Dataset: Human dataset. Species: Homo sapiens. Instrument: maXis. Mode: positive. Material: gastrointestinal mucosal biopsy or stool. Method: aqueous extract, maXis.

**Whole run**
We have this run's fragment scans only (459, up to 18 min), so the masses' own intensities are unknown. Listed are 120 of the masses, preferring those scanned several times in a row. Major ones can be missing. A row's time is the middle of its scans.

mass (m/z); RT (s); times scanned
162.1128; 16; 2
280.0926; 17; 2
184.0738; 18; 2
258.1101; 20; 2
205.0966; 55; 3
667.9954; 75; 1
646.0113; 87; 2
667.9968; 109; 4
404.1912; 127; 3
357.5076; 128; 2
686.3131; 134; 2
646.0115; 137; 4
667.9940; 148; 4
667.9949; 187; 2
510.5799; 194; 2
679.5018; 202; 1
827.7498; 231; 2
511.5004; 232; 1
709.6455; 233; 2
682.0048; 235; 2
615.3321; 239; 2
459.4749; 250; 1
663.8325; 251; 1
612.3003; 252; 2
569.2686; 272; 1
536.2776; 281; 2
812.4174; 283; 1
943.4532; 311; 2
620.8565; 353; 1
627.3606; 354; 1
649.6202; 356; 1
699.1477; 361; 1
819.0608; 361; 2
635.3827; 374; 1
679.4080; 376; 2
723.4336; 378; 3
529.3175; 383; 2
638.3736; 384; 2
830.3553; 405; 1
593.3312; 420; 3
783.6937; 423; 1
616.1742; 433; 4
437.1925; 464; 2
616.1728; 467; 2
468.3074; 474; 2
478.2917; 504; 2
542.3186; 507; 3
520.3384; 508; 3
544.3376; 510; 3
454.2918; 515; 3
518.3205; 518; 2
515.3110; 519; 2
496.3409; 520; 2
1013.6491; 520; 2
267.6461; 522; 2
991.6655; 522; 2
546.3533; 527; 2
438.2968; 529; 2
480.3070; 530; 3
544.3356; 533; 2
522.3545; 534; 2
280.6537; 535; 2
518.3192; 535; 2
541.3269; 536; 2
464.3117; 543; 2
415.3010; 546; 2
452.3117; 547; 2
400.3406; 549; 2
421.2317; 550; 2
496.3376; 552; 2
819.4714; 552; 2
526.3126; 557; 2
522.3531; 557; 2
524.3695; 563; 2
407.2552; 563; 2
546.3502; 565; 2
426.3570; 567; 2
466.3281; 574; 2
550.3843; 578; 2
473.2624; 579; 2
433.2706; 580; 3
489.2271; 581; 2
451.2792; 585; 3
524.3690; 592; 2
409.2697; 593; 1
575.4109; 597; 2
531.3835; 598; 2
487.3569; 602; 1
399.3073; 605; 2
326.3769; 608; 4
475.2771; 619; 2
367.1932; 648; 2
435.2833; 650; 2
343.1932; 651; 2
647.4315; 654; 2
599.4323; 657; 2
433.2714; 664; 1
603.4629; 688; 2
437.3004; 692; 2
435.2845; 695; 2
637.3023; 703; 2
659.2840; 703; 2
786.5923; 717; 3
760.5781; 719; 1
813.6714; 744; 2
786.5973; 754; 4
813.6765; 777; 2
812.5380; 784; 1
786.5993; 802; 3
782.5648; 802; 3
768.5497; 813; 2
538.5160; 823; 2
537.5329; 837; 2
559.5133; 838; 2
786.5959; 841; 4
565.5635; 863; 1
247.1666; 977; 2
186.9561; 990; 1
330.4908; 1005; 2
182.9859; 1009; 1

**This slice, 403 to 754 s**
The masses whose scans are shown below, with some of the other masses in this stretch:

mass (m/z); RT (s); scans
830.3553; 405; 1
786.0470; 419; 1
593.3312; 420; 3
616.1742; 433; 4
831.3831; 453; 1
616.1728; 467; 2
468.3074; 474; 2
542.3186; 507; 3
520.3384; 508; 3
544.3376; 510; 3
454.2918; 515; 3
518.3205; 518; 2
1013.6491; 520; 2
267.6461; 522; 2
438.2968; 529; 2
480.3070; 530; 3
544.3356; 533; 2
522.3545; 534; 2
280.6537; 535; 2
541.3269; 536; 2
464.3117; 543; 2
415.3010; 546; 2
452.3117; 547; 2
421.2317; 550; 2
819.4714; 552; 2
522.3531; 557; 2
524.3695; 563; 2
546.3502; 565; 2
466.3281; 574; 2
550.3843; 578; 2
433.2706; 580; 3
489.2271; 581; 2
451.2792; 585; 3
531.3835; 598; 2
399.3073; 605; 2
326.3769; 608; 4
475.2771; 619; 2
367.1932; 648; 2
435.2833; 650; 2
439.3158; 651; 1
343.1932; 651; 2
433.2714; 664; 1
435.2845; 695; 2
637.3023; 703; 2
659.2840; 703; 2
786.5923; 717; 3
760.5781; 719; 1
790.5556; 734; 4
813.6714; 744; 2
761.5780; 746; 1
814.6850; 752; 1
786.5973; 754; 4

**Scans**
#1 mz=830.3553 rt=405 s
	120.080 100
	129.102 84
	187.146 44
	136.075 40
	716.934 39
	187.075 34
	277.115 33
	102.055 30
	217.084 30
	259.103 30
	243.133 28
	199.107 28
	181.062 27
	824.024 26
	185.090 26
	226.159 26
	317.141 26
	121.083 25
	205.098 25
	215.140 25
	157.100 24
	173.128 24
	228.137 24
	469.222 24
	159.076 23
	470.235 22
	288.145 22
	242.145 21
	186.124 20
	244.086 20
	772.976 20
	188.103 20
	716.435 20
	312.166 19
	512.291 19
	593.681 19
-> Low-mass fragments fit 120.080 C8H10N+, 102.055 C4H8NO2+.

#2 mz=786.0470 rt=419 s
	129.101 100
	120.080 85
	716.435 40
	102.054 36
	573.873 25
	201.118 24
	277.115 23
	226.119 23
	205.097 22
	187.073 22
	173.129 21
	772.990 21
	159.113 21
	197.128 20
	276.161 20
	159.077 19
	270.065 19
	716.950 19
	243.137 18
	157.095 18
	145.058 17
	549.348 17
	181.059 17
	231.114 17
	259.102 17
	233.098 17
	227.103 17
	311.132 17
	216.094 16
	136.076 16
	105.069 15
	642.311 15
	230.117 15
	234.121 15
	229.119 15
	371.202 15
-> Low-mass fragments fit 120.080 C8H10N+, 102.054 C4H8NO2+.

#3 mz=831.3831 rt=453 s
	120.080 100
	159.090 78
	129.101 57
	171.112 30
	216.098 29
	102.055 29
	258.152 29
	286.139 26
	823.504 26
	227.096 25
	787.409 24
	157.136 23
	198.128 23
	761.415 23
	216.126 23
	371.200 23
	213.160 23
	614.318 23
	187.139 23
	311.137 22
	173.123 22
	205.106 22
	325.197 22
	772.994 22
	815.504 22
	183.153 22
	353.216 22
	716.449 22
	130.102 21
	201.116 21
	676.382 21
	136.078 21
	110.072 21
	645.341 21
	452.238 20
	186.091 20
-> Low-mass fragments fit 120.080 C8H10N+, 102.055 C4H8NO2+.

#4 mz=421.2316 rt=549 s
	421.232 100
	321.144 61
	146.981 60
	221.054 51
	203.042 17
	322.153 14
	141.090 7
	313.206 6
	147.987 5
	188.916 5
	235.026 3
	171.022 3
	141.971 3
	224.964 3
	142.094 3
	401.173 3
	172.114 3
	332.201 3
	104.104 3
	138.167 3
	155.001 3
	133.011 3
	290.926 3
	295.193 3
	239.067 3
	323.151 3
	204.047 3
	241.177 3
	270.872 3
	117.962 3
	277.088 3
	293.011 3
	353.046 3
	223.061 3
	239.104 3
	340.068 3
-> Ion C18H39NaO7P+, likely [M+Na]+ of C18H39O7P; structure open. Likely class: Organic phosphoric acids and derivatives.
Assigned peaks:
  421.232: C18H39NaO7P+ (precursor)
  321.144: C12H27NaO6P+
  241.177: C12H26NaO3+
  239.104: C9H20O5P+
  239.067: C8H16O6P+
  221.054: C6H15NaO5P+
  203.042: C6H13NaO4P+
  146.981: C2H5NaO4P+
  141.090: C8H13O2+
Structure candidates for C18H39O7P [M+Na]+, most likely first:
  Tri(butoxyethyl)phosphate, CCCCOCCOP(=O)(OCCOCCCC)OCCOCCCC (0.16)
  not listed (0.84)

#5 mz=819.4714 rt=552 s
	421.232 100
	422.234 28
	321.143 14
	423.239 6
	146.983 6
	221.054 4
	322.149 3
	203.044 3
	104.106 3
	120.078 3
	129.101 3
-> Comes out with scan 4, and together they fit one molecule, C18H39O7P, as [M+Na]+ there and [2M+Na]+ here. So this ion is probably C36H78NaO14P2+.
Assigned peaks:
  146.983: C4H4O4P+

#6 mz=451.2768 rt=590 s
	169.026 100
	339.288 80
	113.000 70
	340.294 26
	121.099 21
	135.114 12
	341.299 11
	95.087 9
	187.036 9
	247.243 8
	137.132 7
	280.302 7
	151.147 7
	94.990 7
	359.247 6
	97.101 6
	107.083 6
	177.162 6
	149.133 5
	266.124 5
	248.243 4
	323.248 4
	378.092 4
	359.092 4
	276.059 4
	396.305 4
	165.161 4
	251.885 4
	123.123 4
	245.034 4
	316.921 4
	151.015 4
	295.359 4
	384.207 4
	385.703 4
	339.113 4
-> Ion C22H44O7P+, likely [M+H]+ of C22H43O7P; structure open. Likely class: Glycerophospholipids.
Assigned peaks:
  339.288: C21H39O3+
  247.243: C18H31+
  187.036: C4H12O6P+
  177.162: C13H21+
  169.026: C4H10O5P+
  151.147: C11H19+
  149.133: C11H17+
  137.132: C10H17+
  113.000: CH6O4P+
  97.101: C7H13+
  95.087: C7H11+
  94.990: CH4O3P+
Structure candidates for C22H43O7P [M+H]+, most likely first:
  CCCCCCCCC=CCCCCCCCC(=O)OCC(O)COP(=O)(O)OC (0.61)
  CCCCCCCCC=CCCCCCCCC(=O)OC(CO)COP(=O)(O)OC (0.08)
  not listed (0.31)

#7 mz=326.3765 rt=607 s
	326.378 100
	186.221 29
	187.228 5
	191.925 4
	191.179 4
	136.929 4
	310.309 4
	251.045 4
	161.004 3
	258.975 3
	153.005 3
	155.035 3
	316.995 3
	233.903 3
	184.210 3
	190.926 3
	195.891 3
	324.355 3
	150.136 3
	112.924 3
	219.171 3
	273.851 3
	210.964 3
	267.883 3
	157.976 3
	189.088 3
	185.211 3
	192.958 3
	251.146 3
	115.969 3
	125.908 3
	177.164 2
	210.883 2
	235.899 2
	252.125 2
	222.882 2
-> Tentatively Didecyl-dimethylammonium, CCCCCCCCCC[N+](C)(C)CCCCCCCCCC or a related isomer (C22H48N, [M]+).

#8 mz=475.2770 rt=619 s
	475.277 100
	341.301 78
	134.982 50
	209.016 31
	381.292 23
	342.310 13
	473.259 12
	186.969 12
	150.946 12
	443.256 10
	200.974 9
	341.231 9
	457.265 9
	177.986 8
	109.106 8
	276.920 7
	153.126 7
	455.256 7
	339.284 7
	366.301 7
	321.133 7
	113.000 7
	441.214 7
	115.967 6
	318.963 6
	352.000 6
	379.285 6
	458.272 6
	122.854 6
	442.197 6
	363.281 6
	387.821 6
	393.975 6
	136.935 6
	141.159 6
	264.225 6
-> Tentative composition C22H45NaO7P+.

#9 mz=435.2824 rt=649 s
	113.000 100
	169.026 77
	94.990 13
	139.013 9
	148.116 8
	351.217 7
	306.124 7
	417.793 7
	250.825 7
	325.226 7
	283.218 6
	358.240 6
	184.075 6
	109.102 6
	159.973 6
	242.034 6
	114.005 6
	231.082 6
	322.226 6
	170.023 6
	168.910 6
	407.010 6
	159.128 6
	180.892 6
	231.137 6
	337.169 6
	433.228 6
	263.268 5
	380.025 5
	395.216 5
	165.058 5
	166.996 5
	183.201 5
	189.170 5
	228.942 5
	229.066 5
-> Ion C22H44O6P+, likely [M+H]+ of C22H43O6P; structure open. This scan alone may not settle the call.
Assigned peaks:
  231.137: C15H19O2+
  169.026: C4H10O5P+
  113.000: CH6O4P+
  109.102: C8H13+
  94.990: CH4O3P+
Structure candidates for C22H43O6P [M+H]+, most likely first:
  CCCCCCCCC=CCCCCCCC=COCC(O)COP(=O)(O)OC (in silico) (0.11)
  not listed (0.89)

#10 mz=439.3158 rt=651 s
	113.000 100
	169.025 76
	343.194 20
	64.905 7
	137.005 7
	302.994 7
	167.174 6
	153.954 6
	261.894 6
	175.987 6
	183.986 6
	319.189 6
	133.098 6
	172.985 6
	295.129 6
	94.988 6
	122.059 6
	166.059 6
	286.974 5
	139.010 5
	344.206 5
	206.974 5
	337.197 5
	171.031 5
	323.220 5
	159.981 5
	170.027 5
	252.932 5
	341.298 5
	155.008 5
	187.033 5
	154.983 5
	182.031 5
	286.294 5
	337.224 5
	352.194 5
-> Tentative composition C22H48O6P+.
Assigned peaks:
  169.025: C4H10O5P+
  113.000: CH6O4P+
  94.988: CH4O3P+
Structure candidates for C22H47O6P [M+H]+, most likely first:
  mLPA(O-18:0), CCCCCCCCCCCCCCCCCCOCC(O)COP(=O)(O)OC (0.32)
  CCCCCCCCCCCCCCCCOCC(COCC)OP(=O)(O)OC (0.05)
  not listed (0.63)

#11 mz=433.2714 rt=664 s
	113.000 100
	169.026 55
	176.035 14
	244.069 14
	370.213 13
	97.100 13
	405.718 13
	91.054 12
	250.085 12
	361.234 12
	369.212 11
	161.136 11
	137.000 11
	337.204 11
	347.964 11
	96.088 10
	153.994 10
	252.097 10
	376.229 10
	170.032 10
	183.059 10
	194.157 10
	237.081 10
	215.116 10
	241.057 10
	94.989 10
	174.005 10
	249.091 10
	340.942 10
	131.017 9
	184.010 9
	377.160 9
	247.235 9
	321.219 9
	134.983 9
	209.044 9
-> Tentative composition C22H42O6P+. This scan alone may not settle the call.

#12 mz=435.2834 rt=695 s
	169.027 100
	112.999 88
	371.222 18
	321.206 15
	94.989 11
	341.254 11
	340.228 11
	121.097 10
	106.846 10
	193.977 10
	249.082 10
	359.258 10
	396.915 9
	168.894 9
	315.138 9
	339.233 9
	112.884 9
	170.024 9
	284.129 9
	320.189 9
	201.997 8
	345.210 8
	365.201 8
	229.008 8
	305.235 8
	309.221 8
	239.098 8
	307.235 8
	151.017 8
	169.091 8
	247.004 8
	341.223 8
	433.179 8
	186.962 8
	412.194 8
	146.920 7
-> Tentative composition C22H44O6P+. This scan alone may not settle the call.
Assigned peaks:
  341.223: C19H34O3P+
  112.999: CH6O4P+
  94.989: CH4O3P+

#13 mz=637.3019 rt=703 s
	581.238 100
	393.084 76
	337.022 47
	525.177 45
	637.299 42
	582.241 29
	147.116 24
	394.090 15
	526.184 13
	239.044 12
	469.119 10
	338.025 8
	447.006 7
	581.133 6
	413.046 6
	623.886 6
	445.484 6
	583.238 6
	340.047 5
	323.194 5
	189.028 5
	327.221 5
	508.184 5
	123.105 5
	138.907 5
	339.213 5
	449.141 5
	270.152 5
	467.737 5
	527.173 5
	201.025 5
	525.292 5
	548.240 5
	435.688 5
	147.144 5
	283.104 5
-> Tentative composition C33H51O8P2+.
Assigned peaks:
  637.299: C33H51O8P2+ (precursor)
  581.238: C29H43O8P2+
  525.177: C25H35O8P2+
  469.119: C21H27O8P2+
  393.084: C15H23O8P2+
  339.213: C19H31O5+
  323.194: C15H32O5P+
  147.116: C11H15+
Structure candidates for C33H50O8P2 [M+H]+, most likely first:
  CC(C)(C)c1ccc(OP2(=O)OCC3(CO2)COP(=O)(Oc2ccc(C(C)(C)C)cc2C(C)(C)C)OC3)c(C(C)(C)C)c1 (0.47)
  not listed (0.53)

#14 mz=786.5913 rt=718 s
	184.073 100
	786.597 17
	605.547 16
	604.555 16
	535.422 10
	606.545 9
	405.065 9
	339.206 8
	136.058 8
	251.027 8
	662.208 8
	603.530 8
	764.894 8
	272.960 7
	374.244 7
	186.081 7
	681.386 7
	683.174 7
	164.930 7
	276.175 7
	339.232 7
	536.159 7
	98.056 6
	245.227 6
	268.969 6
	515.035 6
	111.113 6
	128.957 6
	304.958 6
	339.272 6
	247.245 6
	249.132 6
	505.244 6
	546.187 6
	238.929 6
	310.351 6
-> Tentative composition C44H85NO8P+. Likely class: Glycerophospholipids. This scan alone may not settle the call.
Assigned peaks:
  786.597: C44H85NO8P+ (precursor)
  606.545: C38H72NO4+
  605.547: C39H73O4+
  339.232: C23H31O2+
  339.206: C19H32O3P+
  276.175: C20H22N+
  245.227: C18H29+
  184.073: C5H15NO4P+

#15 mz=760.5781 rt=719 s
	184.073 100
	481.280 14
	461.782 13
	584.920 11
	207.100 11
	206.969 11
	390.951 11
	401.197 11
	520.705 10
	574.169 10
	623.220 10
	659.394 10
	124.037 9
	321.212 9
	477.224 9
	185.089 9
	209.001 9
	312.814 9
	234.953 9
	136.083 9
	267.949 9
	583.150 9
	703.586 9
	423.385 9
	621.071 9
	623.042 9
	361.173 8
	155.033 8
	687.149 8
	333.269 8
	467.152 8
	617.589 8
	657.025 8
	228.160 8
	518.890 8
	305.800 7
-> A weak lead: PC 34:1, C42H82NO8P, [M+H]+.
Assigned peaks:
  617.589: C41H77O3+
  423.385: C27H51O3+
  228.160: C12H22NO3+
  209.001: C9H6O4P+
  207.100: C12H15O3+
  206.969: C5H4O7P+
  184.073: C5H15NO4P+
  155.033: C7H7O4+

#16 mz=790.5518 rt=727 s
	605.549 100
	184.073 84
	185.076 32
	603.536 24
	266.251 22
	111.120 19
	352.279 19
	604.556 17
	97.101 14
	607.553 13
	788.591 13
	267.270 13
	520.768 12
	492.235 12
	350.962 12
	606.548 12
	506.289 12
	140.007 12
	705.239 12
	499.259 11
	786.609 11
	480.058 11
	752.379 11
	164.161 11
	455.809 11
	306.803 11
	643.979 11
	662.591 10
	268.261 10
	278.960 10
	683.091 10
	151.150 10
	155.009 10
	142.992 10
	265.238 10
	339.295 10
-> Tentative composition C42H81NO10P+.

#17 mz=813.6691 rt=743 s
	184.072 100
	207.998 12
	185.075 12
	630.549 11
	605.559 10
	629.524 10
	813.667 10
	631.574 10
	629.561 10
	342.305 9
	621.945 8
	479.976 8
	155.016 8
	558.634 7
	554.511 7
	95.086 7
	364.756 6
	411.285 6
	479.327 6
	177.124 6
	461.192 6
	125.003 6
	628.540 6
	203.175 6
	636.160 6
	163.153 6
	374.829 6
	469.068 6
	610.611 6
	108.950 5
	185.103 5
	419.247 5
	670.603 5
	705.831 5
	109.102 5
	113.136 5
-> Low-mass fragments fit 109.102 C8H13+, 95.086 C7H11+.

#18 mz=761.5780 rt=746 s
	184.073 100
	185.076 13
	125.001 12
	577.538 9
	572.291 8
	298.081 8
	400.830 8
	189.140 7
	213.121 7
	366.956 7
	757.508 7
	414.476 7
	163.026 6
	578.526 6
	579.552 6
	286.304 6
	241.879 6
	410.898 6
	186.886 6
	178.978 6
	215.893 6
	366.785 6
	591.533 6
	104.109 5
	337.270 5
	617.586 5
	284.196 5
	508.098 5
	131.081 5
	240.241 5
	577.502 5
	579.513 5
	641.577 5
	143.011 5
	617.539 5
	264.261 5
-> Tentative composition C41H82N2O8P+.
Assigned peaks:
  577.538: C33H74N2O3P+
  337.270: C16H37N2O5+
  284.196: C12H31NO4P+
  184.073: C5H15NO4P+
  163.026: C4H8N2O3P+
  131.081: C5H11N2O2+
  125.001: C2H6O4P+

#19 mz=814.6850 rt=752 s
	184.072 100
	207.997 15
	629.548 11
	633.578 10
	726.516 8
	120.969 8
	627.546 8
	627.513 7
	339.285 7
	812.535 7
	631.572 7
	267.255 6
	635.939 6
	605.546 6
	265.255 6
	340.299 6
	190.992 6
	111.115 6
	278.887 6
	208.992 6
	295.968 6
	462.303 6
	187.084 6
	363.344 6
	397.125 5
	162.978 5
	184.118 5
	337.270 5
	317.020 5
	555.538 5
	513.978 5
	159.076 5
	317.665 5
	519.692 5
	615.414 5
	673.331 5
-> A weak lead: SM 42:2;O2, C47H93N2O6P, [M+H]+. What was isolated is the M+1 isotope of that ion.

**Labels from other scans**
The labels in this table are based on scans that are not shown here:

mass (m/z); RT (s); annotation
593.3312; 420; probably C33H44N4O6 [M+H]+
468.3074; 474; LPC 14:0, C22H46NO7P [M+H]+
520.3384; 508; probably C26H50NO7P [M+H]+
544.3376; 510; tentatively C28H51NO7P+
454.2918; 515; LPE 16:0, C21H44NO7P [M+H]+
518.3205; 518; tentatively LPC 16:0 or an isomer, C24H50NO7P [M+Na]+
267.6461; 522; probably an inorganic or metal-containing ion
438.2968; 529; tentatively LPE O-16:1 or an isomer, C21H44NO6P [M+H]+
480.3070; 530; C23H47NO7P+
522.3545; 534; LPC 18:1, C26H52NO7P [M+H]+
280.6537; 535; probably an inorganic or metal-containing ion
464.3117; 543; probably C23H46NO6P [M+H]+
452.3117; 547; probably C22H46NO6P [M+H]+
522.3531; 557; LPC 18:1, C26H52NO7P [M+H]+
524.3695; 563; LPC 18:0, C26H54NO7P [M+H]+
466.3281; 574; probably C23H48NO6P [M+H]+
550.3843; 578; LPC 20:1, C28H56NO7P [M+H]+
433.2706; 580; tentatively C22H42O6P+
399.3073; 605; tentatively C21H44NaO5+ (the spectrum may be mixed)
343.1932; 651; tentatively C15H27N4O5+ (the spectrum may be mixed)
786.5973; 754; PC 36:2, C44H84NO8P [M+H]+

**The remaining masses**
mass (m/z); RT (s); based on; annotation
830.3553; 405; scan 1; unknown
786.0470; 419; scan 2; unknown
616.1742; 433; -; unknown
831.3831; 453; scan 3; unknown
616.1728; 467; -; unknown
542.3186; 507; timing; probably [M+Na]+ of the molecule that gives 520.3384 (C26H50NO7P)
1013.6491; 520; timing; probably [2M+Na]+ of the molecule that gives 518.3205 (tentatively LPC 16:0 or an isomer)
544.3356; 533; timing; probably [M+Na]+ of the molecule that gives 522.3545 (LPC 18:1)
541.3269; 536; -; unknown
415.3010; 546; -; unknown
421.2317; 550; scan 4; probably C18H39O7P [M+Na]+
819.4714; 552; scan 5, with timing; probably [2M+Na]+ of the molecule that gives 421.2317 (C18H39O7P)
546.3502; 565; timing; probably [M+Na]+ of the molecule that gives 524.3695 (LPC 18:0)
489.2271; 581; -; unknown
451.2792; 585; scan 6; probably C22H43O7P [M+H]+
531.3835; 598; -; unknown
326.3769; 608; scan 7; tentatively Didecyl-dimethylammonium or an isomer, C22H48N [M]+, usually a lab contaminant
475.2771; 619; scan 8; tentatively C22H45NaO7P+
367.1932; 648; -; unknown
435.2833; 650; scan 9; probably C22H43O6P [M+H]+
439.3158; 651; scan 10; tentatively C22H48O6P+
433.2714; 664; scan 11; tentatively C22H42O6P+
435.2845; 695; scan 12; tentatively C22H44O6P+
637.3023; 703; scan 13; tentatively C33H51O8P2+
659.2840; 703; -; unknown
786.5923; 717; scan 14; tentatively C44H85NO8P+
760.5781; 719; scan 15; tentatively PC 34:1, C42H82NO8P [M+H]+
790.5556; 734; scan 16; tentatively C42H81NO10P+
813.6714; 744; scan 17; unknown
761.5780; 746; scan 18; tentatively C41H82N2O8P+
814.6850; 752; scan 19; perhaps an isotope peak of C47H94N2O6P+

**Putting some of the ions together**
- At 508 s, 2 masses probably come from one molecule, C26H50NO7P: 520.3384 [M+H]+ and 542.3186 [M+Na]+.
- At 518 s, 2 masses probably come from one molecule, tentatively LPC 16:0 or an isomer (C24H50NO7P): 518.3205 [M+Na]+ and 1013.6491 [2M+Na]+.
- At 534 s, 2 masses probably come from one molecule, LPC 18:1 (C26H52NO7P): 522.3545 [M+H]+ and 544.3356 [M+Na]+.
- At 550 s, 2 masses probably come from one molecule, C18H39O7P: 421.2317 [M+Na]+ and 819.4714 [2M+Na]+.
- At 563 s, 2 masses probably come from one molecule, LPC 18:0 (C26H54NO7P): 524.3695 [M+H]+ and 546.3502 [M+Na]+.